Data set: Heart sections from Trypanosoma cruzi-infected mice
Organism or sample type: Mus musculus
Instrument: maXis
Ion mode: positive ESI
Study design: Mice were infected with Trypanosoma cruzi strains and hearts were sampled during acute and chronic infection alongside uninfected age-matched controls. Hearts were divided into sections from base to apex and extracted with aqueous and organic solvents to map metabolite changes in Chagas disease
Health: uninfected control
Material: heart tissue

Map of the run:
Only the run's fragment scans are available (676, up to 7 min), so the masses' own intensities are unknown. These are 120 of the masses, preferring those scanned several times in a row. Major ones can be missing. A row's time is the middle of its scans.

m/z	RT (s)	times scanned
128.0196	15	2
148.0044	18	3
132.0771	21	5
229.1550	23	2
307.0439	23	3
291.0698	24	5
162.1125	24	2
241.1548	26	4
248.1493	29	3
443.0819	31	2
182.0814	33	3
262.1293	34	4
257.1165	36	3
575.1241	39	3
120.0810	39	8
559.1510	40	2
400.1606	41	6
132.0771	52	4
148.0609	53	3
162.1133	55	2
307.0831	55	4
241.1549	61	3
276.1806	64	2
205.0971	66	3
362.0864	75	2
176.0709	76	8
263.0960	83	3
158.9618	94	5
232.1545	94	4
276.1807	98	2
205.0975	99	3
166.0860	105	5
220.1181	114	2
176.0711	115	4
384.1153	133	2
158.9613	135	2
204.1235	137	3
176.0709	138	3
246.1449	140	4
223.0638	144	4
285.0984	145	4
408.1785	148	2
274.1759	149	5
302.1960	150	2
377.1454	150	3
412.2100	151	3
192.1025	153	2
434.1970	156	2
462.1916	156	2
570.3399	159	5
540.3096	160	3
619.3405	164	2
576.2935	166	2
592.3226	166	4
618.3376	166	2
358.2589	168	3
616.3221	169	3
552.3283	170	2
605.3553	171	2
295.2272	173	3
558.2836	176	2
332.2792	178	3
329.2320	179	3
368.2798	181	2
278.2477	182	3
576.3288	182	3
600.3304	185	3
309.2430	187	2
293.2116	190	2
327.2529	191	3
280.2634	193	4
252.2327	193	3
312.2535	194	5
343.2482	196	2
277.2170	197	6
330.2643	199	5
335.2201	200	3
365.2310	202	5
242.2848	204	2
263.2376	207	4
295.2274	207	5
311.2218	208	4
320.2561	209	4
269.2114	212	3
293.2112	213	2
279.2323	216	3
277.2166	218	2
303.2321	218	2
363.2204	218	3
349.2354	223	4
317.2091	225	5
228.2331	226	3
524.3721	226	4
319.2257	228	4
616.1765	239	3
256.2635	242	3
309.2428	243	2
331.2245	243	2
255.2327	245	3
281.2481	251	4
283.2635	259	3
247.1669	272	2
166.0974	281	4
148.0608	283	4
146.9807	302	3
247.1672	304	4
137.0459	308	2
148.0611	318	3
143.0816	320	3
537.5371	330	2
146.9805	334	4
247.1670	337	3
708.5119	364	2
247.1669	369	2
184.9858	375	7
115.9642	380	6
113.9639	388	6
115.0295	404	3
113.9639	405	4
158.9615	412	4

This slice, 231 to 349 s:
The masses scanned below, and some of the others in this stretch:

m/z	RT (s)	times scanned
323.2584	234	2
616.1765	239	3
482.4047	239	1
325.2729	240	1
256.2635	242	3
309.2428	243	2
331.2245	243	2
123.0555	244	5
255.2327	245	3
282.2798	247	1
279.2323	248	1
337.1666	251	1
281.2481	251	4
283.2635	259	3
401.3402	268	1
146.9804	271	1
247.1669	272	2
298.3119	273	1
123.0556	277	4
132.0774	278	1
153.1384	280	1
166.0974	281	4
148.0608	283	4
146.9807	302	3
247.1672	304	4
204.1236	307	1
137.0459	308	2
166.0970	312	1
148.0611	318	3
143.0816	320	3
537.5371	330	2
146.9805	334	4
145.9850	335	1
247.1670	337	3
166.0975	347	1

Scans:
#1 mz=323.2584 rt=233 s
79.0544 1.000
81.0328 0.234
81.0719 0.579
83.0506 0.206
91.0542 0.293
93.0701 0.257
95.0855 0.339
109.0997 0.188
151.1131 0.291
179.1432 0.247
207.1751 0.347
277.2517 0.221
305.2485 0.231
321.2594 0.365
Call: Composition C20H35O3+; not identified further.
Possible structures for C20H34O3 [M+H]+ (probability): 0.21 7-(5-nonylfuran-2-yl)heptanoic acid, CCCCCCCCCc1ccc(CCCCCCC(=O)O)o1; 0.06 CCCCCc1oc(CCCCCCCCC(=O)O)c(C)c1C; 0.05 7-(5-heptyl-3,4-dimethylfuran-2-yl)heptanoic acid, CCCCCCCc1oc(CCCCCCC(=O)O)c(C)c1C; 0.68 not listed
Annotated peaks: 305.2485: C20H33O2+; 277.2517: C19H33O+; 207.1751: C14H23O+; 179.1432: C12H19O+; 151.1131: C10H15O+; 109.0997: C8H13+; 95.0855: C7H11+; 93.0701: C7H9+; 91.0542: C7H7+; 83.0506: C5H7O+; 81.0328: C5H5O+; 79.0544: C6H7+

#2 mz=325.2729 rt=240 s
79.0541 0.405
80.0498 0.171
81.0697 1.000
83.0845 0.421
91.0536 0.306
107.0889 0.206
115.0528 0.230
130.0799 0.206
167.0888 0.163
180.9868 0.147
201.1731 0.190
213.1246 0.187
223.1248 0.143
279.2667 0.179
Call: Tentative composition C20H37O3+.
Annotated peaks: 279.2667: C19H35O+; 115.0528: C9H7+; 91.0536: C7H7+; 83.0845: C6H11+; 81.0697: C6H9+; 79.0541: C6H7+

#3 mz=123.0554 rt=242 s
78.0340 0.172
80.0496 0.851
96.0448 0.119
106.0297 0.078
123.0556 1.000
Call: Nicotinamide, NC(=O)c1cccnc1; C6H6N2O, [M+H]+. No standard was run. Class: Pyridines and derivatives.
Possible structures for C6H6N2O [M+H]+ (probability): 0.91 Nicotinamide, NC(=O)c1cccnc1; 0.09 not listed
Annotated peaks: 123.0556: precursor; 106.0297: C6H4NO+; 96.0448: C5H6NO+; 80.0496: C5H6N+; 78.0340: C5H4N+

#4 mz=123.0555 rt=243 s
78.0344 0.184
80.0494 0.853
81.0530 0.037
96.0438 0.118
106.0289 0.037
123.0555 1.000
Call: Nicotinamide, NC(=O)c1cccnc1; C6H6N2O, [M+H]+. No standard was run. Class: Pyridines and derivatives.
Possible structures for C6H6N2O [M+H]+ (probability): 0.90 Nicotinamide, NC(=O)c1cccnc1; 0.10 not listed
Annotated peaks: 123.0555: precursor; 106.0289: C6H4NO+; 96.0438: C5H6NO+; 80.0494: C5H6N+; 78.0344: C5H4N+

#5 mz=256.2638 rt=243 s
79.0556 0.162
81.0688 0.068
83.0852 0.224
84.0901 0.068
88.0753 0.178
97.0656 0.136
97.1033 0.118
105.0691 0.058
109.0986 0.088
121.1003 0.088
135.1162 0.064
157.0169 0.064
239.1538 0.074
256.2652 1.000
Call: Likely formula C16H33NO ([M+H]+, ion C16H34NO+).
Annotated peaks: 256.2652: precursor; 135.1162: C10H15+; 121.1003: C9H13+; 97.0656: C6H9O+; 88.0753: C4H10NO+; 83.0852: C6H11+; 81.0688: C6H9+; 79.0556: C6H7+

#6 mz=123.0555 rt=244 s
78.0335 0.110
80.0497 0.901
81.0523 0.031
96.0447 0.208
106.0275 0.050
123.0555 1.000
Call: Nicotinamide, NC(=O)c1cccnc1; C6H6N2O, [M+H]+. No standard was run. Class: Pyridines and derivatives.
Possible structures for C6H6N2O [M+H]+ (probability): 0.91 Nicotinamide, NC(=O)c1cccnc1; 0.09 not listed
Annotated peaks: 123.0555: precursor; 106.0275: C6H4NO+; 96.0447: C5H6NO+; 80.0497: C5H6N+; 78.0335: C5H4N+

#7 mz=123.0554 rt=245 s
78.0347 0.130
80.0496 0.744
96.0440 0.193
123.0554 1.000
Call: Nicotinamide, NC(=O)c1cccnc1; C6H6N2O, [M+H]+. No standard was run. Class: Pyridines and derivatives.
Possible structures for C6H6N2O [M+H]+ (probability): 0.91 Nicotinamide, NC(=O)c1cccnc1; 0.09 not listed
Annotated peaks: 123.0554: precursor; 96.0440: C5H6NO+; 80.0496: C5H6N+; 78.0347: C5H4N+

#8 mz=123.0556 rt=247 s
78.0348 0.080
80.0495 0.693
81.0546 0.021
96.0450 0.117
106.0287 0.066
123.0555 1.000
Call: Nicotinamide, NC(=O)c1cccnc1; C6H6N2O, [M+H]+. No standard was run. Class: Pyridines and derivatives.
Possible structures for C6H6N2O [M+H]+ (probability): 0.90 Nicotinamide, NC(=O)c1cccnc1; 0.10 not listed
Annotated peaks: 123.0555: precursor; 106.0287: C6H4NO+; 96.0450: C5H6NO+; 80.0495: C5H6N+; 78.0348: C5H4N+

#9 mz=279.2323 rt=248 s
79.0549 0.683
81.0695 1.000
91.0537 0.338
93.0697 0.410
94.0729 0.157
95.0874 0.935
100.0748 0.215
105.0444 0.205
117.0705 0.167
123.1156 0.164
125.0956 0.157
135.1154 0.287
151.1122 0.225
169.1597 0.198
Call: Composition C18H31O2+; not identified further.
Annotated peaks: 169.1597: C11H21O+; 151.1122: C10H15O+; 135.1154: C10H15+; 125.0956: C8H13O+; 123.1156: C9H15+; 117.0705: C9H9+; 93.0697: C7H9+; 91.0537: C7H7+; 81.0695: C6H9+; 79.0549: C6H7+

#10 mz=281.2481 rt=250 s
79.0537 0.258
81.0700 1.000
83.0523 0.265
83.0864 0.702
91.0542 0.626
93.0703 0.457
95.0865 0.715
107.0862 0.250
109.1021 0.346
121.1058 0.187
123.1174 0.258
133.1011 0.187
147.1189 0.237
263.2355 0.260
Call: Composition C18H33O2+; not identified further.
Annotated peaks: 263.2355: C18H31O+; 133.1011: C10H13+; 123.1174: C9H15+; 109.1021: C8H13+; 107.0862: C8H11+; 95.0865: C7H11+; 93.0703: C7H9+; 91.0542: C7H7+; 83.0864: C6H11+; 81.0700: C6H9+; 79.0537: C6H7+

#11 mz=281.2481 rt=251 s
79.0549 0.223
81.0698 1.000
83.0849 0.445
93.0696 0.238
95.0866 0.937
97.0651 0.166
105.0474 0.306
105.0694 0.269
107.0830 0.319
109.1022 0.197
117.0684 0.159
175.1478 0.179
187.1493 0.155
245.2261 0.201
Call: Composition C18H33O2+; not identified further.
Annotated peaks: 245.2261: C18H29+; 117.0684: C9H9+; 109.1022: C8H13+; 105.0694: C8H9+; 97.0651: C6H9O+; 95.0866: C7H11+; 93.0696: C7H9+; 83.0849: C6H11+; 81.0698: C6H9+; 79.0549: C6H7+

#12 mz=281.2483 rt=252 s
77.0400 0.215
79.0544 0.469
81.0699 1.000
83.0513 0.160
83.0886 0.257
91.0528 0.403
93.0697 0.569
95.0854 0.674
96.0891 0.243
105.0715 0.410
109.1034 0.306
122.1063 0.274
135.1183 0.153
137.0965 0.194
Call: Composition C18H33O2+; not identified further.
Annotated peaks: 137.0965: C9H13O+; 135.1183: C10H15+; 105.0715: C8H9+; 95.0854: C7H11+; 93.0697: C7H9+; 91.0528: C7H7+; 81.0699: C6H9+; 79.0544: C6H7+; 77.0400: C6H5+

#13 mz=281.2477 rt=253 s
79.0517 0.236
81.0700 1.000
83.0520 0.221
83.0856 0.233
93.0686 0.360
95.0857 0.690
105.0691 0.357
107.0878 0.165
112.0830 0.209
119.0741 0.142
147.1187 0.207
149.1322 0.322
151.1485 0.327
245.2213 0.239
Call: Composition C18H33O2+; not identified further.
Annotated peaks: 151.1485: C11H19+; 149.1322: C11H17+; 105.0691: C8H9+; 95.0857: C7H11+; 93.0686: C7H9+; 83.0856: C6H11+; 81.0700: C6H9+

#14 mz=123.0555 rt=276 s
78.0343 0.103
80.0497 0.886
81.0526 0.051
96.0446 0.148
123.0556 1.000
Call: Nicotinamide, NC(=O)c1cccnc1; C6H6N2O, [M+H]+. No standard was run. Class: Pyridines and derivatives.
Possible structures for C6H6N2O [M+H]+ (probability): 0.90 Nicotinamide, NC(=O)c1cccnc1; 0.10 not listed
Annotated peaks: 123.0556: precursor; 96.0446: C5H6NO+; 80.0497: C5H6N+; 78.0343: C5H4N+

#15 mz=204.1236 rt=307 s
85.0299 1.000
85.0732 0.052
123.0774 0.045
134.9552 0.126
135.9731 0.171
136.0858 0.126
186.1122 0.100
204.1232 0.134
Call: Composition C9H18NO4+; not identified further.
Annotated peaks: 204.1232: precursor; 186.1122: C9H16NO3+; 85.0299: C4H5O2+

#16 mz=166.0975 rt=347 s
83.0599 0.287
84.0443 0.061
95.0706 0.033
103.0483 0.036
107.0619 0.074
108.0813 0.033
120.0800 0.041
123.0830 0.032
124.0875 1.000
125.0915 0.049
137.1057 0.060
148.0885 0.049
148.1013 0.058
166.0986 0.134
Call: Likely formula C8H11N3O ([M+H]+, ion C8H12N3O+). Class: Organonitrogen compounds.
Possible structures for C8H11N3O [M+H]+ (probability): 0.05 N-(4,6-dimethylpyrimidin-2-yl)acetamide, CC(=O)Nc1nc(C)cc(C)n1; 0.05 N-(2,5-dimethylpyrimidin-4-yl)acetamide, CC(=O)Nc1nc(C)ncc1C (in silico); 0.90 not listed
Annotated peaks: 166.0986: precursor; 148.0885: C8H10N3+; 124.0875: C6H10N3+; 107.0619: C6H7N2+; 84.0443: C4H6NO+; 83.0599: C4H7N2+

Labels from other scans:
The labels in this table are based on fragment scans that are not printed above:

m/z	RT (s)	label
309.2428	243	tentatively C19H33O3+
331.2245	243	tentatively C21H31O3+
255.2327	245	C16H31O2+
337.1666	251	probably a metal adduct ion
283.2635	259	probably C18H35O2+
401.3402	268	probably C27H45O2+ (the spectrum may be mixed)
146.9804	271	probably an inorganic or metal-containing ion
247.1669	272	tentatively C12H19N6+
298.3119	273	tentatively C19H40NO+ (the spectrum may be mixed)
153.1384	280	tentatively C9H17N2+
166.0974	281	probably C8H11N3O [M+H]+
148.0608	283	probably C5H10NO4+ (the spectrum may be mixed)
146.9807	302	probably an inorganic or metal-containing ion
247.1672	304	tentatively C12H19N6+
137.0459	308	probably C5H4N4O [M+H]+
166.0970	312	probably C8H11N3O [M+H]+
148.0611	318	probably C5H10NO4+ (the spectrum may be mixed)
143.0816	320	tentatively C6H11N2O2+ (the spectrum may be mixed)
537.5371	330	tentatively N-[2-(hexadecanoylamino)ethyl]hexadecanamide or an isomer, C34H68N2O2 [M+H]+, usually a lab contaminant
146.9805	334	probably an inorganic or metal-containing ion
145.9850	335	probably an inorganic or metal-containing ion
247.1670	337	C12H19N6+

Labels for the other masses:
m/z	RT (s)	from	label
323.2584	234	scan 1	C20H35O3+
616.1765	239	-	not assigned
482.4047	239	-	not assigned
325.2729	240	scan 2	tentatively C20H37O3+
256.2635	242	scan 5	probably C16H33NO [M+H]+
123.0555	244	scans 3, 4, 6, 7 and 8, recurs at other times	Nicotinamide, C6H6N2O [M+H]+ (perhaps background, or a peak's tail)
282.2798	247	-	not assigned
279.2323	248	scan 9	C18H31O2+
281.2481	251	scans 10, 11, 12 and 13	C18H33O2+
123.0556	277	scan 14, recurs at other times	Nicotinamide, C6H6N2O [M+H]+ (perhaps background, or a peak's tail)
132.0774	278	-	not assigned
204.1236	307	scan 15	C9H18NO4+
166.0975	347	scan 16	probably C8H11N3O [M+H]+